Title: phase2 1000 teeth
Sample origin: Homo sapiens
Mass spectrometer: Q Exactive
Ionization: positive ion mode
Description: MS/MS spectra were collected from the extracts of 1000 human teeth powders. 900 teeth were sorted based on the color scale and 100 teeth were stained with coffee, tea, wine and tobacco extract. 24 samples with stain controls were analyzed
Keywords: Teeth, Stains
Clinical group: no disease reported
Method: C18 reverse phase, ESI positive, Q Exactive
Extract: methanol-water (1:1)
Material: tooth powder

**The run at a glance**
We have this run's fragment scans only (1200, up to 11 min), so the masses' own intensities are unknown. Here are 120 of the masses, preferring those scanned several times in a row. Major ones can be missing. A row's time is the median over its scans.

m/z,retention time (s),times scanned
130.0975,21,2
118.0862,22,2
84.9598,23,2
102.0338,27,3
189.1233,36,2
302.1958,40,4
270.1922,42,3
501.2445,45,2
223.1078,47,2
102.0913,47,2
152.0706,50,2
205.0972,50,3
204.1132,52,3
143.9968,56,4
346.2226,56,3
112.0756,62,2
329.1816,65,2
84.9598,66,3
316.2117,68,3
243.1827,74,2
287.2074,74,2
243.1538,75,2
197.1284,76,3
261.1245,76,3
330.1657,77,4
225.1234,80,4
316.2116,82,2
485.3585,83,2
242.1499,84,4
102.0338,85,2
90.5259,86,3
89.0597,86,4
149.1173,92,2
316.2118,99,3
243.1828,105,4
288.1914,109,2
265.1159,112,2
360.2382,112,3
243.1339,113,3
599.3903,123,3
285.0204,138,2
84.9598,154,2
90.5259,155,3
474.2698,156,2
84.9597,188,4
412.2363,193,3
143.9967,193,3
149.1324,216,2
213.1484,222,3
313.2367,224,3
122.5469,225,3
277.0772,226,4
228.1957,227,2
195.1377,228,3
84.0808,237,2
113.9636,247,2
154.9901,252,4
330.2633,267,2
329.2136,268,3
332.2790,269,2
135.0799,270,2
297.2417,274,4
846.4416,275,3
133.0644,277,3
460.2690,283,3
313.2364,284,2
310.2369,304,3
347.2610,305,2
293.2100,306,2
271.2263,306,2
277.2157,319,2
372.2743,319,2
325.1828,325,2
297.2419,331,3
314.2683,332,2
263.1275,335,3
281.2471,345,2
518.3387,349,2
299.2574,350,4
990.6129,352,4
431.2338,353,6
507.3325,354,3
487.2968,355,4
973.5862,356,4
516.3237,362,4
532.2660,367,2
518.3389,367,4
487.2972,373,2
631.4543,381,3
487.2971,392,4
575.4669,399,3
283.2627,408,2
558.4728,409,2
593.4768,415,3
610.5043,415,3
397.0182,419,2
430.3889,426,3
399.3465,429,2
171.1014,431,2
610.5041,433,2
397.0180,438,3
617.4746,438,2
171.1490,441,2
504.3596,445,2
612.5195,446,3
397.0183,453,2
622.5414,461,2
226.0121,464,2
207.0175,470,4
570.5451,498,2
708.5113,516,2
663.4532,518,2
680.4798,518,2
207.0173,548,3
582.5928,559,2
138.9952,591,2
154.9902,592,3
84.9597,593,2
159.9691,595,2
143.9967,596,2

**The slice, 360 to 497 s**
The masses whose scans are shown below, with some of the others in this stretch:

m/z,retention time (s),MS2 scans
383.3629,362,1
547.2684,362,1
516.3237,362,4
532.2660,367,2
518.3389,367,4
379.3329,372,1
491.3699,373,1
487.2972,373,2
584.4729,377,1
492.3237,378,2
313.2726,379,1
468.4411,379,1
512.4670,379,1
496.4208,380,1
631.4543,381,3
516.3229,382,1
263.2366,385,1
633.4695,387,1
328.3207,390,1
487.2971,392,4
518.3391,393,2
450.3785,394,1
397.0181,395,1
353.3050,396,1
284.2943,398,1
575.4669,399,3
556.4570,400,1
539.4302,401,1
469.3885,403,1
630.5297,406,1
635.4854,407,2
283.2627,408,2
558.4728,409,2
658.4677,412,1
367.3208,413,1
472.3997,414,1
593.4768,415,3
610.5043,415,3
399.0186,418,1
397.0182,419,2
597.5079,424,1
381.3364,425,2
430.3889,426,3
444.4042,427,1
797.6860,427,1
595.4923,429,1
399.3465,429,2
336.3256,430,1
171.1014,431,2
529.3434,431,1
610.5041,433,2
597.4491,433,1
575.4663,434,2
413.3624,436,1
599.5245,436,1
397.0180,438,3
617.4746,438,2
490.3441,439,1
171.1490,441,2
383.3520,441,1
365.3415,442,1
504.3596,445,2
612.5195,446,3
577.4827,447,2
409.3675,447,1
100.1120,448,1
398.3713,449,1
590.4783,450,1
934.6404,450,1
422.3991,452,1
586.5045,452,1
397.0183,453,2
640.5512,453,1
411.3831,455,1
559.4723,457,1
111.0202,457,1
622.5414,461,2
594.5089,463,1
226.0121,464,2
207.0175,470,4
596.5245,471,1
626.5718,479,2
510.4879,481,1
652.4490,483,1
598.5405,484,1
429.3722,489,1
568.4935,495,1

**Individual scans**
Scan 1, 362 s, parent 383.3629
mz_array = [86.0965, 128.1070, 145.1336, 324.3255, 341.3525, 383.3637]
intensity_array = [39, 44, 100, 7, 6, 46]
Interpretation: Ion C23H47N2O2+, likely [M+H]+ of C23H46N2O2; structure open. (p = 0.99).
Chance of each structure for C23H46N2O2 [M+H]+:
  19% CCCCCCCCCCCCCCCC(=O)NCCCCCNC(C)=O (in silico)
  81% not listed
Peak assignments:
  86.0965: C5H12N+
  128.1070: C7H14NO+
  145.1336: C7H17N2O+
  324.3255: C21H42NO+ loss of C2H5NO
  341.3525: C21H45N2O+ loss of C2H2O
  383.3637: C23H47N2O2+ precursor

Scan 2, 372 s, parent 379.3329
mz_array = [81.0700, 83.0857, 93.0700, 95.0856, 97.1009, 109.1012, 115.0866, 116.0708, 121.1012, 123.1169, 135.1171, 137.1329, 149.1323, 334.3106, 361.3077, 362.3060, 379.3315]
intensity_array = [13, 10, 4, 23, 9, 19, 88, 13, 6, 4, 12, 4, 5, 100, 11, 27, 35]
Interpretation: Precursor loses NH3 to 362.3060. Tentative formulas, best first: C23H43N2O2+, score 0.69. Top candidate: [M+H]+ of C23H42N2O2. Under C23H43N2O2+: assigned product ions: 362.3060 C23H40NO2+, 334.3106 C22H40NO+, 149.1323 C11H17+, 137.1329 C10H17+, 135.1171 C10H15+, 123.1169 C9H15+, 121.1012 C9H13+, 116.0708 C5H10NO2+, 115.0866 C5H11N2O+, 109.1012 C8H13+, 97.1009 C7H13+, 95.0856 C7H11+, 93.0700 C7H9+, 83.0857 C6H11+, 81.0700 C6H9+. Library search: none.

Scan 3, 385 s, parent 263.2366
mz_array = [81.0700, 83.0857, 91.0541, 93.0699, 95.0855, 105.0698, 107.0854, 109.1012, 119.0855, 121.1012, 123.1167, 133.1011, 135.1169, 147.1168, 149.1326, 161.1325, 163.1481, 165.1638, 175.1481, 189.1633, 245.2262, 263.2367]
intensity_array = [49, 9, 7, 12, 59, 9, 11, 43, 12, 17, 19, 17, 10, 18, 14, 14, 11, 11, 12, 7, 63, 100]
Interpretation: Composition C18H31O+; not identified further. (p = 1.00). Class: Fatty Acyls.
Peak assignments:
  81.0700: C6H9+ loss of C12H22O
  83.0857: C6H11+ loss of C12H20O
  91.0541: C7H7+ loss of C11H24O
  93.0699: C7H9+ loss of C11H22O
  95.0855: C7H11+ loss of C11H20O
  105.0698: C8H9+ loss of C10H22O
  107.0854: C8H11+ loss of C10H20O
  109.1012: C8H13+ loss of C10H18O
  119.0855: C9H11+ loss of C9H20O
  121.1012: C9H13+ loss of C9H18O
  123.1167: C9H15+ loss of C9H16O
  133.1011: C10H13+ loss of C8H18O
  135.1169: C10H15+ loss of C8H16O
  147.1168: C11H15+ loss of C7H16O
  149.1326: C11H17+ loss of C7H14O
  161.1325: C12H17+ loss of C6H14O
  163.1481: C12H19+ loss of C6H12O
  165.1638: C12H21+ loss of C6H10O
  175.1481: C13H19+ loss of C5H12O
  189.1633: C14H21+ loss of C4H10O
  245.2262: C18H29+ loss of H2O
  263.2367: C18H31O+ precursor

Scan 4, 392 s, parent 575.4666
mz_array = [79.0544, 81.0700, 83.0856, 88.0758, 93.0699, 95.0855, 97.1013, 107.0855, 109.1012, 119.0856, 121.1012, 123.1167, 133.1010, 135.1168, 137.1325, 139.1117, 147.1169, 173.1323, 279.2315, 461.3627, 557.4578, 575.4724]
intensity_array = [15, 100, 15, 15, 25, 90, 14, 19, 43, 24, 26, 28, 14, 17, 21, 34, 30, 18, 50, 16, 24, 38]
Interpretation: Ion formula probably C36H63O5+. (p = 0.78).
Peak assignments:
  79.0544: C6H7+
  81.0700: C6H9+
  83.0856: C6H11+
  93.0699: C7H9+
  95.0855: C7H11+
  97.1013: C7H13+
  107.0855: C8H11+
  109.1012: C8H13+
  119.0856: C9H11+
  121.1012: C9H13+
  123.1167: C9H15+
  133.1010: C10H13+
  135.1168: C10H15+
  137.1325: C10H17+
  139.1117: C9H15O+
  147.1169: C11H15+
  173.1323: C13H17+
  279.2315: C18H31O2+
  461.3627: C29H49O4+ loss of C7H14O
  557.4578: C36H61O4+ loss of H2O
  575.4724: C36H63O5+ precursor

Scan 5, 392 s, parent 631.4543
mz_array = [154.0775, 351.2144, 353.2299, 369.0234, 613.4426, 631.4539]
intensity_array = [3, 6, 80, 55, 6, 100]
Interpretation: Ion C36H64NaO7+, likely [M+Na]+ of C36H64O7; structure open. (p = 0.73).
Peak assignments:
  351.2144: C18H32NaO5+
  353.2299: C18H34NaO5+
  613.4426: C36H62NaO6+ loss of H2O
  631.4539: C36H64NaO7+ precursor

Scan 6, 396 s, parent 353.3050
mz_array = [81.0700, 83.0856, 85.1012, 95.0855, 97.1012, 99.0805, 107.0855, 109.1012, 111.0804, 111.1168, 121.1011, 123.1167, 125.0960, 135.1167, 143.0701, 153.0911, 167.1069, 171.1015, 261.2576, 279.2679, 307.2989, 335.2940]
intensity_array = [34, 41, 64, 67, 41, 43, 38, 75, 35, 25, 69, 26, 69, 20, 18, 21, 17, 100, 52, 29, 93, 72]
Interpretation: Composition C22H41O3+; not identified further. (p = 0.99).
Peak assignments:
  81.0700: C6H9+
  83.0856: C6H11+
  85.1012: C6H13+
  95.0855: C7H11+
  97.1012: C7H13+
  99.0805: C6H11O+
  107.0855: C8H11+
  109.1012: C8H13+
  111.0804: C7H11O+
  111.1168: C8H15+
  121.1011: C9H13+
  123.1167: C9H15+
  125.0960: C8H13O+
  135.1167: C10H15+
  143.0701: C7H11O3+
  153.0911: C9H13O2+
  167.1069: C10H15O2+ loss of C12H26O
  171.1015: C9H15O3+ loss of C13H26
  261.2576: C19H33+ loss of C3H8O3
  279.2679: C19H35O+ loss of C3H6O2
  307.2989: C21H39O+ loss of CH2O2
  335.2940: C22H39O2+ loss of H2O

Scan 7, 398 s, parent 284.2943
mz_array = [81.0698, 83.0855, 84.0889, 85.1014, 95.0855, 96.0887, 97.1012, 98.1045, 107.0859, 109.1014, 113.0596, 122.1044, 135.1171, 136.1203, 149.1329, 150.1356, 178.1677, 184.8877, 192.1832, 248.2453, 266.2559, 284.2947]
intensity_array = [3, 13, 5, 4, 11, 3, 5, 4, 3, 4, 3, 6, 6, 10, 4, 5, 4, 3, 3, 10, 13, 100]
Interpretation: Ion formula probably C18H38NO+.

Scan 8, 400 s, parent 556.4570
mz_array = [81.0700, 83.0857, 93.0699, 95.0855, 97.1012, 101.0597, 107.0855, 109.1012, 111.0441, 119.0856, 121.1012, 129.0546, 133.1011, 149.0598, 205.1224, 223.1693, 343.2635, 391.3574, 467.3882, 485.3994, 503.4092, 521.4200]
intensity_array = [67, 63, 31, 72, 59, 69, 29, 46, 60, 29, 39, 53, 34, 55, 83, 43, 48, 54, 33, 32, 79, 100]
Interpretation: Ion C32H62NO6+, likely [M+NH4]+ of C32H58O6; structure open. (p = 0.90).
Peak assignments:
  81.0700: C6H9+
  83.0857: C6H11+
  93.0699: C7H9+
  95.0855: C7H11+
  97.1012: C7H13+
  101.0597: C5H9O2+
  107.0855: C8H11+
  109.1012: C8H13+
  111.0441: C6H7O2+
  119.0856: C9H11+
  121.1012: C9H13+
  129.0546: C6H9O3+
  133.1011: C10H13+
  149.0598: C9H9O2+
  205.1224: C13H17O2+
  223.1693: C14H23O2+
  391.3574: C26H47O2+ loss of C6H15NO4
  467.3882: C32H51O2+
  485.3994: C32H53O3+
  503.4092: C32H55O4+ loss of 2 H2O + NH3
  521.4200: C32H57O5+ loss of H2O + NH3

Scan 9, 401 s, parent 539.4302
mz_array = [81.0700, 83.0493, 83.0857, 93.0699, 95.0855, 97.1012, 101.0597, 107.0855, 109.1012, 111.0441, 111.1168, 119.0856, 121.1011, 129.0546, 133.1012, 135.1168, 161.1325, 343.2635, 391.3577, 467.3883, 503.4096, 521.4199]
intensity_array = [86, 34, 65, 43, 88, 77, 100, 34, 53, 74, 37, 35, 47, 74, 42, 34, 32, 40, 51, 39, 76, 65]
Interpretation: Comes out with scan 8, and the two masses fit one molecule, C32H58O6, as [M+NH4]+ there and [M+H]+ here. That would make the ion C32H59O6+.
Peak assignments:
  81.0700: C6H9+
  83.0493: C5H7O+
  83.0857: C6H11+
  93.0699: C7H9+
  95.0855: C7H11+
  97.1012: C7H13+
  101.0597: C5H9O2+
  107.0855: C8H11+
  109.1012: C8H13+
  111.0441: C6H7O2+
  111.1168: C8H15+
  119.0856: C9H11+
  121.1011: C9H13+
  129.0546: C6H9O3+
  133.1012: C10H13+
  135.1168: C10H15+
  161.1325: C12H17+
  391.3577: C26H47O2+ loss of C6H12O4
  467.3883: C32H51O2+
  503.4096: C32H55O4+ loss of 2 H2O
  521.4199: C32H57O5+ loss of H2O

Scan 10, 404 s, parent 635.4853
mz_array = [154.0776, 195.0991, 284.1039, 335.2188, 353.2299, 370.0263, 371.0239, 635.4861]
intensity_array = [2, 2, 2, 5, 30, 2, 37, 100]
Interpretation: Composition C36H68NaO7+; not identified further.

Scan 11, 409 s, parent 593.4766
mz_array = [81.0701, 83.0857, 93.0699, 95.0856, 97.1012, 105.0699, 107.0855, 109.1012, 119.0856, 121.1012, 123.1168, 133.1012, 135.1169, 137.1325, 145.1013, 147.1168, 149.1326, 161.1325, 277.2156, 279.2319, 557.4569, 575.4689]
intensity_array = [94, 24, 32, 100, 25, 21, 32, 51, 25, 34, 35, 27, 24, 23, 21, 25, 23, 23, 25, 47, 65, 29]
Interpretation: Ion formula probably C36H65O6+. (p = 0.78).
Peak assignments:
  81.0701: C6H9+
  83.0857: C6H11+
  93.0699: C7H9+
  95.0856: C7H11+
  97.1012: C7H13+
  105.0699: C8H9+
  107.0855: C8H11+
  109.1012: C8H13+
  119.0856: C9H11+
  121.1012: C9H13+
  123.1168: C9H15+
  133.1012: C10H13+
  135.1169: C10H15+
  137.1325: C10H17+
  145.1013: C11H13+
  147.1168: C11H15+
  149.1326: C11H17+
  161.1325: C12H17+
  277.2156: C18H29O2+
  279.2319: C18H31O2+
  557.4569: C36H61O4+ loss of 2 H2O
  575.4689: C36H63O5+ loss of H2O

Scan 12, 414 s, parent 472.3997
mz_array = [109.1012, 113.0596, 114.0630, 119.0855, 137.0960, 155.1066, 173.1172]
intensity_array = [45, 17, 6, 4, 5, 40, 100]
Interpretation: Tentative formulas, best first: C27H54NO5+, score 0.87. Under C27H54NO5+: assigned ions: 173.1172 C9H17O3+, 155.1066 C9H15O2+, 137.0960 C9H13O+, 119.0855 C9H11+, 113.0596 C6H9O2+, 109.1012 C8H13+. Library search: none.

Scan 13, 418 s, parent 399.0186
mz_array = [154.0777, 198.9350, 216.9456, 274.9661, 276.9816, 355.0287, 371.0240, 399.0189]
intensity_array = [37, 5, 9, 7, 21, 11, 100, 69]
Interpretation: Precursor ion composition C15H11O13+; no structure assigned.
Peak assignments:
  276.9816: C8H5O11+ loss of C7H6O2
  355.0287: C14H11O11+ loss of CO2
  371.0240: C14H11O12+ loss of CO
  399.0189: C15H11O13+ precursor

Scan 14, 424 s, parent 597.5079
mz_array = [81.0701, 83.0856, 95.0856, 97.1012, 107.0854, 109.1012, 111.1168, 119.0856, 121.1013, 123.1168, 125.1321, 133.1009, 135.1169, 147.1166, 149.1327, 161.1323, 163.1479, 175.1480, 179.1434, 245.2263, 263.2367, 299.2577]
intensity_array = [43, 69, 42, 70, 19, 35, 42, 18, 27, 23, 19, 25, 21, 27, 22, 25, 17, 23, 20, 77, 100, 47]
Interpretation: Composition C36H69O6+; not identified further. (p = 0.92). Class: Fatty Acyls.
Peak assignments:
  81.0701: C6H9+
  83.0856: C6H11+
  95.0856: C7H11+
  97.1012: C7H13+
  107.0854: C8H11+
  109.1012: C8H13+
  111.1168: C8H15+
  119.0856: C9H11+
  121.1013: C9H13+
  123.1168: C9H15+
  125.1321: C9H17+
  133.1009: C10H13+
  135.1169: C10H15+
  147.1166: C11H15+
  149.1327: C11H17+
  161.1323: C12H17+
  163.1479: C12H19+
  175.1480: C13H19+
  179.1434: C12H19O+
  245.2263: C18H29+
  263.2367: C18H31O+
  299.2577: C18H35O3+

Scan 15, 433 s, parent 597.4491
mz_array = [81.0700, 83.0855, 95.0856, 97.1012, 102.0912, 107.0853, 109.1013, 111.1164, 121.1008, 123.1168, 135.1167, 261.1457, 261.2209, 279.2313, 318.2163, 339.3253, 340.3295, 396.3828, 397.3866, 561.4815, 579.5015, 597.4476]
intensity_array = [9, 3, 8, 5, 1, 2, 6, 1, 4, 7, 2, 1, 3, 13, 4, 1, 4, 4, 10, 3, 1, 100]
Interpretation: Ion formula probably C36H62NaO5+. Another ion of the same compound would help confirm this. (p = 0.69).
Peak assignments:
  81.0700: C6H9+
  83.0855: C6H11+
  95.0856: C7H11+
  97.1012: C7H13+
  107.0853: C8H11+
  109.1013: C8H13+
  111.1164: C8H15+
  121.1008: C9H13+
  123.1168: C9H15+
  135.1167: C10H15+
  261.1457: C14H22NaO3+
  261.2209: C18H29O+
  279.2313: C18H31O2+
  339.3253: C22H43O2+
  597.4476: C36H62NaO5+ precursor

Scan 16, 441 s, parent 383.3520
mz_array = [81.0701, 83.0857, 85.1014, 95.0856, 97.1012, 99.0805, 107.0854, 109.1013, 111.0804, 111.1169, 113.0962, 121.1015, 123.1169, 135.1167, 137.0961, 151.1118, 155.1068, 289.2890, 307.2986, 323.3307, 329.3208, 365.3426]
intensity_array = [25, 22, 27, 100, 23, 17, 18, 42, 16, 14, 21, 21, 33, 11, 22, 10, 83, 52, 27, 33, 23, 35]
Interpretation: Ion C24H47O3+, likely [M+H]+ of C24H46O3; structure open. (p = 0.78).
Peak assignments:
  81.0701: C6H9+
  83.0857: C6H11+
  85.1014: C6H13+
  95.0856: C7H11+
  97.1012: C7H13+
  99.0805: C6H11O+
  107.0854: C8H11+
  109.1013: C8H13+
  111.0804: C7H11O+
  111.1169: C8H15+
  113.0962: C7H13O+
  121.1015: C9H13+
  123.1169: C9H15+
  135.1167: C10H15+
  137.0961: C9H13O+
  151.1118: C10H15O+
  155.1068: C9H15O2+
  289.2890: C21H37+
  307.2986: C21H39O+ loss of C3H8O2
  323.3307: C22H43O+ loss of C2H4O2
  329.3208: C24H41+ loss of 3 H2O
  365.3426: C24H45O2+ loss of H2O

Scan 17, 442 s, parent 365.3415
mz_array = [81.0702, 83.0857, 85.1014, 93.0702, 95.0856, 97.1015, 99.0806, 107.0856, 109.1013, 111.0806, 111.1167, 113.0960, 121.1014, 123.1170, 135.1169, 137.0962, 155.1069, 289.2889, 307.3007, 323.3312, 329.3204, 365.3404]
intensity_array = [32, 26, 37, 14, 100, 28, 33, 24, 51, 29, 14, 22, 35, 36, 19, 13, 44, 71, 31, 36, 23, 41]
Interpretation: Elutes with scan 16, and together they fit one molecule, C24H46O3, as [M+H]+ there and [M+H-H2O]+ here. That would make the ion C24H45O2+.
Peak assignments:
  81.0702: C6H9+
  83.0857: C6H11+
  85.1014: C6H13+
  93.0702: C7H9+
  95.0856: C7H11+
  97.1015: C7H13+
  99.0806: C6H11O+
  107.0856: C8H11+
  109.1013: C8H13+
  111.0806: C7H11O+
  111.1167: C8H15+
  113.0960: C7H13O+
  121.1014: C9H13+
  123.1170: C9H15+
  135.1169: C10H15+
  137.0962: C9H13O+
  155.1069: C9H15O2+
  289.2889: C21H37+ loss of C3H8O2
  307.3007: C21H39O+ loss of C3H6O
  323.3312: C22H43O+ loss of C2H2O
  329.3204: C24H41+ loss of 2 H2O
  365.3404: C24H45O2+ precursor

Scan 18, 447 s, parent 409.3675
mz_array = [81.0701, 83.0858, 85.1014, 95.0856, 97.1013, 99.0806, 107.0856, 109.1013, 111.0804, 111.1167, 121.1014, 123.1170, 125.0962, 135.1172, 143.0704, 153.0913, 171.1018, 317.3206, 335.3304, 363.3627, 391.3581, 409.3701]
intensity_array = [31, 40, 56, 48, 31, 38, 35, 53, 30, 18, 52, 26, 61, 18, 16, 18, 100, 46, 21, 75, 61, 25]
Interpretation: Composition C26H49O3+; not identified further. (p = 0.98).
Peak assignments:
  81.0701: C6H9+
  83.0858: C6H11+
  85.1014: C6H13+
  95.0856: C7H11+
  97.1013: C7H13+
  99.0806: C6H11O+
  107.0856: C8H11+
  109.1013: C8H13+
  111.0804: C7H11O+
  111.1167: C8H15+
  121.1014: C9H13+
  123.1170: C9H15+
  125.0962: C8H13O+
  135.1172: C10H15+
  143.0704: C7H11O3+
  153.0913: C9H13O2+
  171.1018: C9H15O3+
  317.3206: C23H41+ loss of C3H8O3
  335.3304: C23H43O+ loss of C3H6O2
  363.3627: C25H47O+ loss of CH2O2
  391.3581: C26H47O2+ loss of H2O
  409.3701: C26H49O3+ precursor

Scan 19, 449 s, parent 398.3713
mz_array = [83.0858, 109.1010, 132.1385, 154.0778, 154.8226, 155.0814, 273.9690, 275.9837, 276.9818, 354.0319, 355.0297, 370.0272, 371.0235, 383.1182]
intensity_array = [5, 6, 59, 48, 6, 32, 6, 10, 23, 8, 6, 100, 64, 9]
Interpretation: Fragments with one fitting formula: 155.0814 C7H11N2O2+, 132.1385 C7H18NO+, 109.1010 C8H13+, 83.0858 C6H11+. Formula: undetermined. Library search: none.

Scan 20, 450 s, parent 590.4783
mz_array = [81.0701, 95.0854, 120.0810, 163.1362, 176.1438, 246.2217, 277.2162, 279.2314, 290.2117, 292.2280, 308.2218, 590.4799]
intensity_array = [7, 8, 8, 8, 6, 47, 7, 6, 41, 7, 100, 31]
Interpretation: Composition C36H64NO5+; not identified further. (p = 0.93).
Peak assignments:
  81.0701: C6H9+
  95.0854: C7H11+
  120.0810: C8H10N+
  176.1438: C12H18N+
  246.2217: C17H28N+
  277.2162: C18H29O2+
  279.2314: C18H31O2+
  290.2117: C18H28NO2+
  292.2280: C18H30NO2+
  308.2218: C18H30NO3+
  590.4799: C36H64NO5+ precursor

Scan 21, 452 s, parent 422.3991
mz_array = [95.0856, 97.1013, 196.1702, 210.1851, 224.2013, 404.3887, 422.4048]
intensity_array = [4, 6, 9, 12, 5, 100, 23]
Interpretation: Composition C27H52NO2+; not identified further. (p = 1.00).
Peak assignments:
  95.0856: C7H11+
  97.1013: C7H13+
  196.1702: C12H22NO+
  210.1851: C13H24NO+
  224.2013: C14H26NO+ loss of C13H26O
  404.3887: C27H50NO+ loss of H2O

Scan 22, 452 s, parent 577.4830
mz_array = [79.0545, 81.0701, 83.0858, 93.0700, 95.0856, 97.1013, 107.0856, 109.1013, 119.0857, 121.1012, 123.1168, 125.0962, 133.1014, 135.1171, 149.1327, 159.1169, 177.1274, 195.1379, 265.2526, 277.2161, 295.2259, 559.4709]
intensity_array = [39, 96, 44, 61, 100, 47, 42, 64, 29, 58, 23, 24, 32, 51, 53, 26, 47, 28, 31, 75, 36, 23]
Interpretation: Ion formula probably C36H65O5+. Another ion of the same compound would help confirm this. (p = 0.71).
Peak assignments:
  79.0545: C6H7+
  81.0701: C6H9+
  83.0858: C6H11+
  93.0700: C7H9+
  95.0856: C7H11+
  97.1013: C7H13+
  107.0856: C8H11+
  109.1013: C8H13+
  119.0857: C9H11+
  121.1012: C9H13+
  123.1168: C9H15+
  125.0962: C8H13O+
  133.1014: C10H13+
  135.1171: C10H15+
  149.1327: C11H17+
  159.1169: C12H15+
  177.1274: C12H17O+
  195.1379: C12H19O2+
  265.2526: C18H33O+
  277.2161: C18H29O2+
  295.2259: C18H31O3+
  559.4709: C36H63O4+ loss of H2O

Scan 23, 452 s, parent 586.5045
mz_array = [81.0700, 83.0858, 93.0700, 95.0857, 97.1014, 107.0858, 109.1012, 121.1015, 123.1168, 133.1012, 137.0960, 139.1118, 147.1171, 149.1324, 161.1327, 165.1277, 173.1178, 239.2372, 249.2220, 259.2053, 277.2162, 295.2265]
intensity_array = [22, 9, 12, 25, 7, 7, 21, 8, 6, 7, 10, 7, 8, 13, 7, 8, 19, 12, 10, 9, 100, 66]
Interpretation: Ion C34H68NO6+, likely [M+NH4]+ of C34H64O6; structure open. (p = 0.96).
Peak assignments:
  81.0700: C6H9+
  83.0858: C6H11+
  93.0700: C7H9+
  95.0857: C7H11+
  97.1014: C7H13+
  107.0858: C8H11+
  109.1012: C8H13+
  121.1015: C9H13+
  123.1168: C9H15+
  133.1012: C10H13+
  137.0960: C9H13O+
  139.1118: C9H15O+
  147.1171: C11H15+
  149.1324: C11H17+
  161.1327: C12H17+
  165.1277: C11H17O+
  173.1178: C9H17O3+
  239.2372: C16H31O+
  249.2220: C17H29O+
  259.2053: C18H27O+
  277.2162: C18H29O2+
  295.2265: C18H31O3+

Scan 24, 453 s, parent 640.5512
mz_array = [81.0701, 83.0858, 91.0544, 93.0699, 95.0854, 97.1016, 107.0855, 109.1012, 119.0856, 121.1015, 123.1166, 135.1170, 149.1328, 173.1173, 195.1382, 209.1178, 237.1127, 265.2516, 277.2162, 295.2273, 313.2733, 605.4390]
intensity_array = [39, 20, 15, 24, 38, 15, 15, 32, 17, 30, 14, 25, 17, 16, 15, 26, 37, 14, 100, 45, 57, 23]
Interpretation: Ion formula probably C38H74NO6+. (p = 0.50).
Peak assignments:
  81.0701: C6H9+
  83.0858: C6H11+
  91.0544: C7H7+
  93.0699: C7H9+
  95.0854: C7H11+
  97.1016: C7H13+
  107.0855: C8H11+
  109.1012: C8H13+
  119.0856: C9H11+
  121.1015: C9H13+
  123.1166: C9H15+
  135.1170: C10H15+
  149.1328: C11H17+
  173.1173: C9H17O3+
  195.1382: C12H19O2+
  209.1178: C12H17O3+
  237.1127: C13H17O4+
  265.2516: C18H33O+
  277.2162: C18H29O2+
  295.2273: C18H31O3+
  313.2733: C19H37O3+

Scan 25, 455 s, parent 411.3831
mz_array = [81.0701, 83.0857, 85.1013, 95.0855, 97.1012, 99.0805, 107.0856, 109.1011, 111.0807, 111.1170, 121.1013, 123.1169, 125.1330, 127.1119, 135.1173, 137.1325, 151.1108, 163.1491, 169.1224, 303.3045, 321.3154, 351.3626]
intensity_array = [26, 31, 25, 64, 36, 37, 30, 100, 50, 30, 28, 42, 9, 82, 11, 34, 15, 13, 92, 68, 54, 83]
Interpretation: Composition C26H51O3+; not identified further. (p = 0.99).
Peak assignments:
  81.0701: C6H9+
  83.0857: C6H11+
  85.1013: C6H13+
  95.0855: C7H11+
  97.1012: C7H13+
  99.0805: C6H11O+
  107.0856: C8H11+
  109.1011: C8H13+
  111.0807: C7H11O+
  111.1170: C8H15+
  121.1013: C9H13+
  123.1169: C9H15+
  125.1330: C9H17+
  127.1119: C8H15O+
  135.1173: C10H15+
  137.1325: C10H17+
  151.1108: C10H15O+
  163.1491: C12H19+
  169.1224: C10H17O2+
  321.3154: C22H41O+ loss of C4H10O2
  351.3626: C24H47O+ loss of C2H4O2

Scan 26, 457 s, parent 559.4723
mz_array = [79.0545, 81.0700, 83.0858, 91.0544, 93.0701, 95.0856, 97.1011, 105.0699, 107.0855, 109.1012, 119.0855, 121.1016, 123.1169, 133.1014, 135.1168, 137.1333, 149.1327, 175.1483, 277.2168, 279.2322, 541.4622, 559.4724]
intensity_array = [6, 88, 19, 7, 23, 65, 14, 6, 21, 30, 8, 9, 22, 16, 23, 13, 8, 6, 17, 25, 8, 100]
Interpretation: Composition C36H63O4+; not identified further. (p = 0.98).
Peak assignments:
  79.0545: C6H7+
  81.0700: C6H9+
  83.0858: C6H11+
  91.0544: C7H7+
  93.0701: C7H9+
  95.0856: C7H11+
  97.1011: C7H13+
  105.0699: C8H9+
  107.0855: C8H11+
  109.1012: C8H13+
  119.0855: C9H11+
  121.1016: C9H13+
  123.1169: C9H15+
  133.1014: C10H13+
  135.1168: C10H15+
  137.1333: C10H17+
  149.1327: C11H17+
  175.1483: C13H19+
  277.2168: C18H29O2+
  279.2322: C18H31O2+
  541.4622: C36H61O3+ loss of H2O
  559.4724: C36H63O4+ precursor

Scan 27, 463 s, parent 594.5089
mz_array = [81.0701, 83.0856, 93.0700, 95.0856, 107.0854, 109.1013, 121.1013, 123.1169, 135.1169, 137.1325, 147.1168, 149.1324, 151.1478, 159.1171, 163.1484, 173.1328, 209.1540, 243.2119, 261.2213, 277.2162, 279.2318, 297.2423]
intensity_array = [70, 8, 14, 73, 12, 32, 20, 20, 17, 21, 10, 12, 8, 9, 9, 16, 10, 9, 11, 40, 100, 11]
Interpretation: Ion C36H68NO5+, likely [M+NH4]+ of C36H64O5; structure open. (p = 0.95). Class: Fatty Acyls.
Peak assignments:
  81.0701: C6H9+
  83.0856: C6H11+
  93.0700: C7H9+
  95.0856: C7H11+
  107.0854: C8H11+
  109.1013: C8H13+
  121.1013: C9H13+
  123.1169: C9H15+
  135.1169: C10H15+
  137.1325: C10H17+
  147.1168: C11H15+
  149.1324: C11H17+
  151.1478: C11H19+
  159.1171: C12H15+
  163.1484: C12H19+
  173.1328: C13H17+
  209.1540: C13H21O2+
  261.2213: C18H29O+
  277.2162: C18H29O2+
  279.2318: C18H31O2+
  297.2423: C18H33O3+

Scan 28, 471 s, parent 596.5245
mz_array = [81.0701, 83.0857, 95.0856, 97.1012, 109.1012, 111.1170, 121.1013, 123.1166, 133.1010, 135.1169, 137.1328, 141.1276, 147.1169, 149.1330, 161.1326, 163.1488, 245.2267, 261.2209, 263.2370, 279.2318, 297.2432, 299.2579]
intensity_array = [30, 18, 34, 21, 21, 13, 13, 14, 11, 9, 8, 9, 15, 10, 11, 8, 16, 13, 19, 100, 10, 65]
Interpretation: Ion C36H70NO5+, likely [M+NH4]+ of C36H66O5; structure open. (p = 0.79).
Chance of each structure for C36H66O5 [M+NH4]+:
  8% CCCCCC=CCC(CCCCCCCCC(=O)O)OC(CC=CCCCCC)CCCCCCCCC(=O)O
  6% CCCCCCC(O)CC=CCCCCCCCC(=O)OC(CC=CCCCCCCCC(=O)O)CCCCCC
  3% 13-[(Z)-13-hydroxyoctadec-9-enoyl]oxyoctadec-9-enoic acid, CCCCCC(O)CCC=CCCCCCCCC(=O)OC(CCC=CCCCCCCCC(=O)O)CCCCC
  83% not listed
Peak assignments:
  81.0701: C6H9+
  83.0857: C6H11+
  95.0856: C7H11+
  97.1012: C7H13+
  109.1012: C8H13+
  111.1170: C8H15+
  121.1013: C9H13+
  123.1166: C9H15+
  133.1010: C10H13+
  135.1169: C10H15+
  137.1328: C10H17+
  141.1276: C9H17O+
  147.1169: C11H15+
  149.1330: C11H17+
  161.1326: C12H17+
  163.1488: C12H19+
  245.2267: C18H29+
  261.2209: C18H29O+
  263.2370: C18H31O+
  279.2318: C18H31O2+
  297.2432: C18H33O3+
  299.2579: C18H35O3+

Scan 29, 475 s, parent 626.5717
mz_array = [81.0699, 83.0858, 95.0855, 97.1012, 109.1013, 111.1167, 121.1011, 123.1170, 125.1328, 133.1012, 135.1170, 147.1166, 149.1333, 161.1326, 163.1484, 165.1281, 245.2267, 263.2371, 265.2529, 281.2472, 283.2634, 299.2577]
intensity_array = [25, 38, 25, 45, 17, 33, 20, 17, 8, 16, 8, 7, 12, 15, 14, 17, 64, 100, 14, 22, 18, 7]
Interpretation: Ion C38H76NO5+, likely [M+NH4]+ of C38H72O5; structure open. (p = 0.89). Class: Fatty Acyls.
Peak assignments:
  81.0699: C6H9+
  83.0858: C6H11+
  95.0855: C7H11+
  97.1012: C7H13+
  109.1013: C8H13+
  111.1167: C8H15+
  121.1011: C9H13+
  123.1170: C9H15+
  125.1328: C9H17+
  133.1012: C10H13+
  135.1170: C10H15+
  147.1166: C11H15+
  149.1333: C11H17+
  161.1326: C12H17+
  163.1484: C12H19+
  165.1281: C11H17O+
  245.2267: C18H29+
  263.2371: C18H31O+
  265.2529: C18H33O+
  281.2472: C18H33O2+
  283.2634: C18H35O2+
  299.2577: C18H35O3+

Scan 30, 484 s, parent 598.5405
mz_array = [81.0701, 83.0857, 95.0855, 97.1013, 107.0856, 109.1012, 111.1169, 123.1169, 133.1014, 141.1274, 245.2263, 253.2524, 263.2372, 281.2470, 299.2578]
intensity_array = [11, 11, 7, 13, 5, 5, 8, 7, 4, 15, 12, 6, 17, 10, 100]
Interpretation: Ion C36H72NO5+, likely [M+NH4]+ of C36H68O5; structure open. (p = 0.89).
Peak assignments:
  81.0701: C6H9+
  83.0857: C6H11+
  95.0855: C7H11+
  97.1013: C7H13+
  107.0856: C8H11+
  109.1012: C8H13+
  111.1169: C8H15+
  123.1169: C9H15+
  133.1014: C10H13+
  141.1274: C9H17O+
  245.2263: C18H29+
  253.2524: C17H33O+
  263.2372: C18H31O+
  281.2470: C18H33O2+
  299.2578: C18H35O3+

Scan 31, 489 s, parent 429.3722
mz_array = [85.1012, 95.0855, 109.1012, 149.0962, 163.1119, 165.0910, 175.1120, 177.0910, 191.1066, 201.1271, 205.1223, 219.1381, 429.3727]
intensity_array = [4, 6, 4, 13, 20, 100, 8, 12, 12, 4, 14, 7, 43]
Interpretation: Composition C29H49O2+; not identified further. (p = 0.98). Class: Prenol lipids.
Peak assignments:
  85.1012: C6H13+
  95.0855: C7H11+
  109.1012: C8H13+
  149.0962: C10H13O+
  163.1119: C11H15O+
  165.0910: C10H13O2+
  175.1120: C12H15O+
  177.0910: C11H13O2+
  191.1066: C12H15O2+
  201.1271: C14H17O+
  205.1223: C13H17O2+
  219.1381: C14H19O2+
  429.3727: C29H49O2+ precursor

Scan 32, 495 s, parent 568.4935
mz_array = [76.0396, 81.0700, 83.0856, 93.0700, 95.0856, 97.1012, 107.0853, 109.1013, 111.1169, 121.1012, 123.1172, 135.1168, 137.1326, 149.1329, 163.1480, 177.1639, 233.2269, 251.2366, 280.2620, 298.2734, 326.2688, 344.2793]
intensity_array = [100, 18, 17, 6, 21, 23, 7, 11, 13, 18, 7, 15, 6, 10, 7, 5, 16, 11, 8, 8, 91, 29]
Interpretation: Composition C34H66NO5+; not identified further. (p = 1.00).
Peak assignments:
  76.0396: C2H6NO2+
  81.0700: C6H9+
  83.0856: C6H11+
  93.0700: C7H9+
  95.0856: C7H11+
  97.1012: C7H13+
  107.0853: C8H11+
  109.1013: C8H13+
  111.1169: C8H15+
  121.1012: C9H13+
  123.1172: C9H15+
  135.1168: C10H15+
  137.1326: C10H17+
  149.1329: C11H17+
  163.1480: C12H19+
  177.1639: C13H21+
  233.2269: C17H29+
  251.2366: C17H31O+
  298.2734: C18H36NO2+
  326.2688: C19H36NO3+
  344.2793: C19H38NO4+

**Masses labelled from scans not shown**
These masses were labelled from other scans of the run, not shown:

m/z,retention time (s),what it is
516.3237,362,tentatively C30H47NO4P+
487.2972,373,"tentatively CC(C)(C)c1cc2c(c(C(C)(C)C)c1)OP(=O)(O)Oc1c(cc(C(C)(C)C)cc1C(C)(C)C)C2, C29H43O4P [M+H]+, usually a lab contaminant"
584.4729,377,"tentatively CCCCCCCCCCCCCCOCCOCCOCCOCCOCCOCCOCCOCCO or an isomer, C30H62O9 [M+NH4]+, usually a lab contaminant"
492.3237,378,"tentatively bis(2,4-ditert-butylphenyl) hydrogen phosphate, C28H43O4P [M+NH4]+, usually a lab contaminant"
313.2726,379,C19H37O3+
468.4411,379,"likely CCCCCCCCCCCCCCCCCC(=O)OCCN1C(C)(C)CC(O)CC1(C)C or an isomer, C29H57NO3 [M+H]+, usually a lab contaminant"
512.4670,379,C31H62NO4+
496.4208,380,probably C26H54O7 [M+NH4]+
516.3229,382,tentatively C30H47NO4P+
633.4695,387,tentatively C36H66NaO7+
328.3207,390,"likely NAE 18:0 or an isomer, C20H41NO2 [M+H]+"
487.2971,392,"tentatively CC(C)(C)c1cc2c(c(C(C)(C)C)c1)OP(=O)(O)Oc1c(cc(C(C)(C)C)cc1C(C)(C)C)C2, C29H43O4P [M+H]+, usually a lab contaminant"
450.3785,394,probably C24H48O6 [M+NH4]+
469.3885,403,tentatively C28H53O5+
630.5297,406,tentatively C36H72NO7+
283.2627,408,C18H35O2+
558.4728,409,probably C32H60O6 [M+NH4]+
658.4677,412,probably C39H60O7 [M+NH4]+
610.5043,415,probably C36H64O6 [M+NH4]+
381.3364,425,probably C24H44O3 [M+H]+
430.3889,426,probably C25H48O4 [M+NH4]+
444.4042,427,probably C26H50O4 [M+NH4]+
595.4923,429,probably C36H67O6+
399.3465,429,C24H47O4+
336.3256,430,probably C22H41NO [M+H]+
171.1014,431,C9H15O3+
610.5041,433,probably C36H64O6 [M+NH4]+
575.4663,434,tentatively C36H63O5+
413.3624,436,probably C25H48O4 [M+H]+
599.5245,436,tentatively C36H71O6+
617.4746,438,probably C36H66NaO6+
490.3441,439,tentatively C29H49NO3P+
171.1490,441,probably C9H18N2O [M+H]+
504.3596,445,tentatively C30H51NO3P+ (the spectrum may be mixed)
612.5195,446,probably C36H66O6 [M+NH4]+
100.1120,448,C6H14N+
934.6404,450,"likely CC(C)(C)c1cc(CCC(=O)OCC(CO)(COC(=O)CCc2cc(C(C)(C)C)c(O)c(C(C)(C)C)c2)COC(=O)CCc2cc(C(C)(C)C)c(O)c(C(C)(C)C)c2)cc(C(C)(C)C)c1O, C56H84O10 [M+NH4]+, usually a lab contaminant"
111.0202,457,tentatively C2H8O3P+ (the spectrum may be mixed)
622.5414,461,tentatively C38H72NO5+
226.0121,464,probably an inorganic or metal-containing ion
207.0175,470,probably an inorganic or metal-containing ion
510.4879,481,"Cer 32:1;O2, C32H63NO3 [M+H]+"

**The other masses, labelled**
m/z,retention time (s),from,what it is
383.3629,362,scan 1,probably C23H46N2O2 [M+H]+
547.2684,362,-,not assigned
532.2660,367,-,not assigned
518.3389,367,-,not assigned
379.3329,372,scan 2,not assigned
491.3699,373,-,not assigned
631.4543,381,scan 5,probably C36H64O7 [M+Na]+
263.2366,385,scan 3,C18H31O+
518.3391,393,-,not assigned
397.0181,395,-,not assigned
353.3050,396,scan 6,C22H41O3+
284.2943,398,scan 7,tentatively C18H38NO+
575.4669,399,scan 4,tentatively C36H63O5+
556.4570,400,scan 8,probably C32H58O6 [M+NH4]+
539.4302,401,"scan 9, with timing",probably [M+H]+ of the molecule that gives 556.4570 (C32H58O6)
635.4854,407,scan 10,probably C36H68NaO7+
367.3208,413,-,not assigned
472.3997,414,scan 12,not assigned
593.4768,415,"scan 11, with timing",probably [M+H]+ of the molecule that gives 610.5043 (C36H64O6)
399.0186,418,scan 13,C15H11O13+
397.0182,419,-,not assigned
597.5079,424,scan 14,C36H69O6+
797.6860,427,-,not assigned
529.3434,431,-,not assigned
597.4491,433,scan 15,tentatively C36H62NaO5+
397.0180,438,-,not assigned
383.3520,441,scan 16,probably C24H46O3 [M+H]+
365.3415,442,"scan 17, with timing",probably [M+H-H2O]+ of the molecule that gives 383.3520 (C24H46O3)
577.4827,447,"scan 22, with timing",probably [M+H-H2O]+ of the molecule that gives 612.5195 (C36H66O6)
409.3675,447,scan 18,C26H49O3+
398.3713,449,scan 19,not assigned
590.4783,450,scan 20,C36H64NO5+
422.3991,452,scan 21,C27H52NO2+
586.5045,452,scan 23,probably C34H64O6 [M+NH4]+
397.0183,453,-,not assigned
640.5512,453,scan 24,tentatively C38H74NO6+
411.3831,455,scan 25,C26H51O3+
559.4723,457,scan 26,C36H63O4+
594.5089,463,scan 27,probably C36H64O5 [M+NH4]+
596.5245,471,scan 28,probably C36H66O5 [M+NH4]+
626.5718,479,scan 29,probably C38H72O5 [M+NH4]+
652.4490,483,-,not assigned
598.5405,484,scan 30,probably C36H68O5 [M+NH4]+
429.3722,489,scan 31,C29H49O2+
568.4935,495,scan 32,C34H66NO5+

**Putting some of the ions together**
- At 400 s, 2 masses probably come from one molecule, C32H58O6: 556.4570 [M+NH4]+ and 539.4302 [M+H]+.
- At 415 s, 2 masses probably come from one molecule, C36H64O6: 610.5043 [M+NH4]+ and 593.4768 [M+H]+.
- At 441 s, 2 masses probably come from one molecule, C24H46O3: 383.3520 [M+H]+ and 365.3415 [M+H-H2O]+.
- At 446 s, 2 masses probably come from one molecule, C36H66O6: 612.5195 [M+NH4]+ and 577.4827 [M+H-H2O]+.